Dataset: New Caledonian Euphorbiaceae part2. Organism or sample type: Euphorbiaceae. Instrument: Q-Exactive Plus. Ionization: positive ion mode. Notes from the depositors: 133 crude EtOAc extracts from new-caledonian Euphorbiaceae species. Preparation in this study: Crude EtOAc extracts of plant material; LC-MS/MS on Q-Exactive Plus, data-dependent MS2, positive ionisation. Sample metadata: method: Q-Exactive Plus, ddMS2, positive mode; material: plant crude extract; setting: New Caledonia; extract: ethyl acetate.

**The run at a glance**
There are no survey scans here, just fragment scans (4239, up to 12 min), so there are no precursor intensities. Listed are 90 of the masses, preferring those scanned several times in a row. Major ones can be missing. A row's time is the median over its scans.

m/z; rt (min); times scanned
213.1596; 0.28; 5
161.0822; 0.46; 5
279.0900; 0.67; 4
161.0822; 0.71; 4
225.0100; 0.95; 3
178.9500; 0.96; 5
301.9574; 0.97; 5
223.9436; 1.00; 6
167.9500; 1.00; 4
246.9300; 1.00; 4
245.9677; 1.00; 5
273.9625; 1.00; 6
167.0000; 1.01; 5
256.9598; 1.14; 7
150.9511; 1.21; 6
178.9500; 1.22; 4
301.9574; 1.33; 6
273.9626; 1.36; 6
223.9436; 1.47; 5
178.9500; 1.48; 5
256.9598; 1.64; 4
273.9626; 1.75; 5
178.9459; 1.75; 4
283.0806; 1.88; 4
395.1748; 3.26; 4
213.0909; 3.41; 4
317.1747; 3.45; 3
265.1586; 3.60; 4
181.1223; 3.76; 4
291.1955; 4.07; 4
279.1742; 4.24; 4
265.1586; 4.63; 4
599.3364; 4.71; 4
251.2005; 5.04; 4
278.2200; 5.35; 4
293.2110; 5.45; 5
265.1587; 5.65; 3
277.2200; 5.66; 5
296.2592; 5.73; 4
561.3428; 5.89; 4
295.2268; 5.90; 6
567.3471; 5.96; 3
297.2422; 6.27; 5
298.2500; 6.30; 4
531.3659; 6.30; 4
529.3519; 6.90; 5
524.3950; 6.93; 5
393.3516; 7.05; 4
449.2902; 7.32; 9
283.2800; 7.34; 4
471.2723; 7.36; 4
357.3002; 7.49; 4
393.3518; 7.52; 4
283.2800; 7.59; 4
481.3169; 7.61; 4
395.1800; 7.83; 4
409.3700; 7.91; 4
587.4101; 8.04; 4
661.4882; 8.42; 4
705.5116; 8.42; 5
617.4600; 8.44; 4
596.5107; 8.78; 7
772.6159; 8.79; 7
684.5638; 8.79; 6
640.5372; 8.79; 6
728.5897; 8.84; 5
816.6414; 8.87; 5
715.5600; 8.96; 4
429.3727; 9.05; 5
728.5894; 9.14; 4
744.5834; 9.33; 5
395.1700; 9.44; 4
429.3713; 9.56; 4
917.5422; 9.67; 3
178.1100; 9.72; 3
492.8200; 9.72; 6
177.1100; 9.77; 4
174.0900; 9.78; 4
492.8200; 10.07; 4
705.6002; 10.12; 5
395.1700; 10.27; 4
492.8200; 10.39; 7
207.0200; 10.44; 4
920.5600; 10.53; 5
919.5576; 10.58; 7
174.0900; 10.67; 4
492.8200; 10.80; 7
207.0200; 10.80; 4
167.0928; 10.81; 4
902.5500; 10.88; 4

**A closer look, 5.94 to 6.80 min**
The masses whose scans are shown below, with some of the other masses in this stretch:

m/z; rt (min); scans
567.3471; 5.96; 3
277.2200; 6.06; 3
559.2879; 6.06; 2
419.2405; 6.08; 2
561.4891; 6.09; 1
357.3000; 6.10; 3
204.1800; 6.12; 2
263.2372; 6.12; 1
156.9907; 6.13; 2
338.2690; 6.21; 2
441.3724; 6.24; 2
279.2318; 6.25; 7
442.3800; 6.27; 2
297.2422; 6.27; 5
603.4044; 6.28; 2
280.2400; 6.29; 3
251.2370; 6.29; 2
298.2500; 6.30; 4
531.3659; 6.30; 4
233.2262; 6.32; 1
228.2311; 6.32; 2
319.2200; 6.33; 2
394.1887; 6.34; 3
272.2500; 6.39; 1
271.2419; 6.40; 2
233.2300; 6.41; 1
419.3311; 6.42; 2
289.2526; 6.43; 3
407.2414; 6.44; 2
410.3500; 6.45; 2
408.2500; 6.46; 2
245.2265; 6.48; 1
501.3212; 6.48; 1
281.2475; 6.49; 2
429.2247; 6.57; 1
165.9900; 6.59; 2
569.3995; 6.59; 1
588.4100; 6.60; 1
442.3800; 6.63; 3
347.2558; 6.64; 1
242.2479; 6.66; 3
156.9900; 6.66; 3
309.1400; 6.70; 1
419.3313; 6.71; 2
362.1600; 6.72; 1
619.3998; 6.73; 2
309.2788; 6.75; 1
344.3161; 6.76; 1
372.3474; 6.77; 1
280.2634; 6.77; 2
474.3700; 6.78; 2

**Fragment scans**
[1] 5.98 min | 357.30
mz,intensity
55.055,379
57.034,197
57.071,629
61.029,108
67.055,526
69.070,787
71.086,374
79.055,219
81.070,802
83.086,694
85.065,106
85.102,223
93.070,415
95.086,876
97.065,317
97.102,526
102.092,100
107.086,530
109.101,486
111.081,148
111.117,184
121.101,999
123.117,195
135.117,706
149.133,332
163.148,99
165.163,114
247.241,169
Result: C21H40O4, seen as [M+H]+: MG 18:1.

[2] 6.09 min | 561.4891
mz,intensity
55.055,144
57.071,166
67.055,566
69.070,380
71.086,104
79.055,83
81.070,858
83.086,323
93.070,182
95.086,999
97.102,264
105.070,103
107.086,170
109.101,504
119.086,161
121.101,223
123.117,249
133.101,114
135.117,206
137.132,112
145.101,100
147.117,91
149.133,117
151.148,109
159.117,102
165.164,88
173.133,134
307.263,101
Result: Low-mass fragments fit 109.101 C8H13+, 97.102 C7H13+, 95.086 C7H11+, 83.086 C6H11+, 81.070 C6H9+.

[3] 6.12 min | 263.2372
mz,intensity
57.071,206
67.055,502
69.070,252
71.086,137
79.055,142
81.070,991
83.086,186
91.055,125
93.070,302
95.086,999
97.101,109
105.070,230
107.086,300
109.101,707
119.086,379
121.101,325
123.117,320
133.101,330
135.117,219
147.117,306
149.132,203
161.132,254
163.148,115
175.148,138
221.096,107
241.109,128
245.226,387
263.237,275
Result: Assigned ions: 109.101 C8H13+, 95.086 C7H11+, 81.070 C6H9+, 67.055 C5H7+. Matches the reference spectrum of FA 18:2: C18H32O2, ion [M+H-H2O]+. Class: fatty acid.

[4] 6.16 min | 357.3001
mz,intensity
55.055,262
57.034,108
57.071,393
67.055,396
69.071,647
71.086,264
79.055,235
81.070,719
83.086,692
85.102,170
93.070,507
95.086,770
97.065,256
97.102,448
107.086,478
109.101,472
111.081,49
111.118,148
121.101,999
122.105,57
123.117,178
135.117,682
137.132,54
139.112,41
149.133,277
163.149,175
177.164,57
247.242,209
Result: MG 18:1, C21H40O4, [M+H]+ (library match). (monoacylglycerol)

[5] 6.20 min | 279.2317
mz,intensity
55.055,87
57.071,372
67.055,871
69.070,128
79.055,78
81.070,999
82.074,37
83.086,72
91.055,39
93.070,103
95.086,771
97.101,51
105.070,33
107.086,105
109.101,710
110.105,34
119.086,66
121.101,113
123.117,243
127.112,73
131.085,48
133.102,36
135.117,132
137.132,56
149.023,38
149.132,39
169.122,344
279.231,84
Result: Assigned ions: 81.070 C6H9+, 67.055 C5H7+. [M+H-H2O]+ of FA 18:2;O, C18H32O3; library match, given at the level the spectrum supports. Only the carbons, unsaturation and extra oxygens of the chain are known. (fatty acid)

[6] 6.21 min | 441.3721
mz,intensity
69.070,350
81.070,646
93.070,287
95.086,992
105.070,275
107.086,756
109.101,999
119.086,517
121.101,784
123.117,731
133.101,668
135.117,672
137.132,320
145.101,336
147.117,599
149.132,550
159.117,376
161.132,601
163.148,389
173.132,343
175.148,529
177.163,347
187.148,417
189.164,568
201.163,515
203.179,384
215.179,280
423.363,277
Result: Assigned product ions: 189.164 C14H21+, 161.132 C12H17+, 109.101 C8H13+, 107.086 C8H11+, 95.086 C7H11+, 81.070 C6H9+. C30H52O4, seen as [M+H-2H2O]+. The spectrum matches Protopanaxatriol, CC(C)=CCCC(C)(O)C1CCC2(C)C1C(O)CC1C3(C)CCC(O)C(C)(C)C3C(O)CC12C (MSI level 2).

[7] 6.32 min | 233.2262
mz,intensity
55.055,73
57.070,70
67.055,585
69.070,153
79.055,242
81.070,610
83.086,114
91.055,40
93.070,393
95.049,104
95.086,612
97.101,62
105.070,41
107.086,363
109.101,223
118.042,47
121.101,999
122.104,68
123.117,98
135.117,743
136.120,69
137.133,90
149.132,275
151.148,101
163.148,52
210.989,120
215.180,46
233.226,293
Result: Low-mass fragments fit 149.132 C11H17+, 107.086 C8H11+, 95.086 C7H11+, 93.070 C7H9+, 81.070 C6H9+.

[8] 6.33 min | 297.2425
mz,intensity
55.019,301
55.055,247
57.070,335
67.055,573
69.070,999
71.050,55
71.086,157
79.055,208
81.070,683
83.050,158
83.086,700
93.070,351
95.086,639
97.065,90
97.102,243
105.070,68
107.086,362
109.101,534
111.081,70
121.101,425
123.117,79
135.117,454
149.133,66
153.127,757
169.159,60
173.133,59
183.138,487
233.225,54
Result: Tentative: FA 18:2;O (C18H32O3, [M+H]+). Compound class: fatty acid.

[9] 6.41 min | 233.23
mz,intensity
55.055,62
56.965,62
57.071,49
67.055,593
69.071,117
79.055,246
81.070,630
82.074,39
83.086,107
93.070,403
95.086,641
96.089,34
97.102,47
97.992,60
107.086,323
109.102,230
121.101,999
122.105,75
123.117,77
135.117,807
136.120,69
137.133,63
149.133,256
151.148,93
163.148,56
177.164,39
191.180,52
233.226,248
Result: Not annotated.

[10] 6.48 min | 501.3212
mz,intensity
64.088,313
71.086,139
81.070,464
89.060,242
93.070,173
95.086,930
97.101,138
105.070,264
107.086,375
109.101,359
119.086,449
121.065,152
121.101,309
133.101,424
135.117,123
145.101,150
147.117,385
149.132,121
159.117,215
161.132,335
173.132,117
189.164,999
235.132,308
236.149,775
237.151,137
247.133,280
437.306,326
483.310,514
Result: Low-mass fragments fit 119.086 C9H11+, 109.101 C8H13+, 107.086 C8H11+, 95.086 C7H11+, 81.070 C6H9+.

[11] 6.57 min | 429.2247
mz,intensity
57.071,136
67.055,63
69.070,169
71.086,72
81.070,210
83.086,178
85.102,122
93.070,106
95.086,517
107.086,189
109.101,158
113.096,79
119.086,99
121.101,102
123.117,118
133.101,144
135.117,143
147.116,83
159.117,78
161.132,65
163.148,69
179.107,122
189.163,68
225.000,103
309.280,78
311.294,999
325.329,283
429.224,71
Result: Low-mass fragments fit 107.086 C8H11+, 95.086 C7H11+, 83.086 C6H11+, 81.070 C6H9+, 69.070 C5H9+.

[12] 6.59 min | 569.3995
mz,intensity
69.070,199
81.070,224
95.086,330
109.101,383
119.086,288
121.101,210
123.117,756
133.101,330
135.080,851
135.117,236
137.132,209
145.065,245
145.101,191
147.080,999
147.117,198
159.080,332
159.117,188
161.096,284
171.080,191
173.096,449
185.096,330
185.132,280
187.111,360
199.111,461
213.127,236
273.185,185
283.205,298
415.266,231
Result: Low-mass fragments fit 147.080 C10H11O+, 135.080 C9H11O+, 119.086 C9H11+, 109.101 C8H13+, 95.086 C7H11+.

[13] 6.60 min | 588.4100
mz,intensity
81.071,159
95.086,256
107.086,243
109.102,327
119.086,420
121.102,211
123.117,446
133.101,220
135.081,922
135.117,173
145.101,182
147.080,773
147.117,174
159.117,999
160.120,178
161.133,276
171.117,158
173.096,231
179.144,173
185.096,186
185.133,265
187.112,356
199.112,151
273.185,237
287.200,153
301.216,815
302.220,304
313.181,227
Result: Low-mass fragments fit 161.133 C12H17+, 159.117 C12H15+, 135.081 C9H11O+, 119.086 C9H11+, 109.102 C8H13+.

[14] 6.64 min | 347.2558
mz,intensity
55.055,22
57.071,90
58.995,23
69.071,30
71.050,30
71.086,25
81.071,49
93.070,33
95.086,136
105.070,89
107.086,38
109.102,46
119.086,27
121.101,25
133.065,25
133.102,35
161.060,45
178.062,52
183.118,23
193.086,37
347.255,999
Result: Low-mass fragments fit 109.102 C8H13+, 107.086 C8H11+, 105.070 C8H9+, 95.086 C7H11+, 93.070 C7H9+.

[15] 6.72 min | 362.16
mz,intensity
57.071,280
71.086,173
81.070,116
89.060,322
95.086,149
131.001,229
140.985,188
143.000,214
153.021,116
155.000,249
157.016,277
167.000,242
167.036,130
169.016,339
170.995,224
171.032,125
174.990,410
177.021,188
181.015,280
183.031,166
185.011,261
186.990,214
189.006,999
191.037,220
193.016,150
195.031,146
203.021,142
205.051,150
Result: Low-mass fragments fit 95.086 C7H11+, 89.060 C4H9O2+, 81.070 C6H9+, 71.086 C5H11+. Commonly read as 89.060 (polyethylene glycol unit), though other structures fit.

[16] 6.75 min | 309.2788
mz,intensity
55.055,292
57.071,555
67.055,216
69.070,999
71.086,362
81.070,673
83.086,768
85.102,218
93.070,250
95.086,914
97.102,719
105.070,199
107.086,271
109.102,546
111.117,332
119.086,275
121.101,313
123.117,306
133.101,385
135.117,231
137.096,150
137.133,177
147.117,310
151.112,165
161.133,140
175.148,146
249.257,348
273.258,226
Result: Low-mass fragments fit 109.102 C8H13+, 97.102 C7H13+, 95.086 C7H11+, 83.086 C6H11+, 81.070 C6H9+.

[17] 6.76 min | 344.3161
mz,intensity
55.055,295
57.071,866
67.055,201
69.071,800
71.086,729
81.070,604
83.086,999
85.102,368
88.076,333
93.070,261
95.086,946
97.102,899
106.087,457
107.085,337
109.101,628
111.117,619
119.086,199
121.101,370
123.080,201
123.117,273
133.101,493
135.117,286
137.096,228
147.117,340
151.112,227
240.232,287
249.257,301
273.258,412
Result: Low-mass fragments fit 111.117 C8H15+, 109.101 C8H13+, 97.102 C7H13+, 95.086 C7H11+, 83.086 C6H11+.

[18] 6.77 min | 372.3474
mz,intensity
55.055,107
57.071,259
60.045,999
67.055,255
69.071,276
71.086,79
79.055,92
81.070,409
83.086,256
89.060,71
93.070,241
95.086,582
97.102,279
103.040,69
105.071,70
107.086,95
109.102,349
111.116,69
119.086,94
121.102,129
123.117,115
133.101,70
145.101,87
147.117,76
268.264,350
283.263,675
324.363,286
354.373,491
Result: Low-mass fragments fit 109.102 C8H13+, 107.086 C8H11+, 95.086 C7H11+, 93.070 C7H9+, 81.070 C6H9+.

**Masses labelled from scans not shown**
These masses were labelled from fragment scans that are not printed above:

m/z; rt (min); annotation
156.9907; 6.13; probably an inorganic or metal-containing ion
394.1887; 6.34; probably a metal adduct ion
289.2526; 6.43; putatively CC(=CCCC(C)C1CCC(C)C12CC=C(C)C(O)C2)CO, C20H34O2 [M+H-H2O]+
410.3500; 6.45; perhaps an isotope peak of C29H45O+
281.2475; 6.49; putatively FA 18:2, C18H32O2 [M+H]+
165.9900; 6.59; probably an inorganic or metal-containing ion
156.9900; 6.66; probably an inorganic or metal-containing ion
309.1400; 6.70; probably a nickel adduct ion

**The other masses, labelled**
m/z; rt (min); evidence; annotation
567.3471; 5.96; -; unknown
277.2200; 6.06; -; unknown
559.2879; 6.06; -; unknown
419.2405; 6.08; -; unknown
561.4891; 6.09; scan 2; unknown
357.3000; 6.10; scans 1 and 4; putatively MG 18:1, C21H40O4 [M+H]+
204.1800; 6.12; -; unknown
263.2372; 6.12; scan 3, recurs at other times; putatively FA 18:2, C18H32O2 [M+H-H2O]+ (perhaps background, or a peak's tail)
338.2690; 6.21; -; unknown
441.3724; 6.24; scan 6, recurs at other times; putatively Protopanaxatriol, C30H52O4 [M+H-2H2O]+ (perhaps background, or a peak's tail)
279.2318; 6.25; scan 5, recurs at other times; putatively FA 18:2;O, C18H32O3 [M+H-H2O]+ (perhaps background, or a peak's tail)
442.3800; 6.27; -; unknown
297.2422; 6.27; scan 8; tentatively FA 18:2;O or an isomer, C18H32O3 [M+H]+
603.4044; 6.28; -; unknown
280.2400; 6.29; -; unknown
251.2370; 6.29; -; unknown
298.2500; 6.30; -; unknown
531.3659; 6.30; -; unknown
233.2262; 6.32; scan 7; unknown
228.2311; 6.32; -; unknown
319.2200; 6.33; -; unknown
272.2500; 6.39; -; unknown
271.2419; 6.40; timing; probably [M+H-2H2O]+ of the molecule that gives 289.2526 (putatively CC(=CCCC(C)C1CCC(C)C12CC=C(C)C(O)C2)CO)
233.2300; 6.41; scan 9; unknown
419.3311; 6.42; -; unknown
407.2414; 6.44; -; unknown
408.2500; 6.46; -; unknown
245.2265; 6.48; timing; probably [M+H-2H2O]+ of the molecule that gives 281.2475 (putatively FA 18:2)
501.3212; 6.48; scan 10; unknown
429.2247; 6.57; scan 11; unknown
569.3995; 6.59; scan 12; unknown
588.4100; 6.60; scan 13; unknown
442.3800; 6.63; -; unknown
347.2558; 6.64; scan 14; unknown
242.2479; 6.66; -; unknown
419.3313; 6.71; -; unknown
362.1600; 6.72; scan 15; unknown
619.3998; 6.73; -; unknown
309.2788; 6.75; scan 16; unknown
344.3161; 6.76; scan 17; unknown
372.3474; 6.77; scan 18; unknown
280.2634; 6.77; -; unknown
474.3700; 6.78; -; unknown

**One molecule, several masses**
- At 6.43 min, 2 masses probably come from one molecule, putatively CC(=CCCC(C)C1CCC(C)C12CC=C(C)C(O)C2)CO (C20H34O2): 289.2526 [M+H-H2O]+ and 271.2419 [M+H-2H2O]+.
- At 6.49 min, 2 masses probably come from one molecule, putatively FA 18:2 (C18H32O2): 281.2475 [M+H]+ and 245.2265 [M+H-2H2O]+.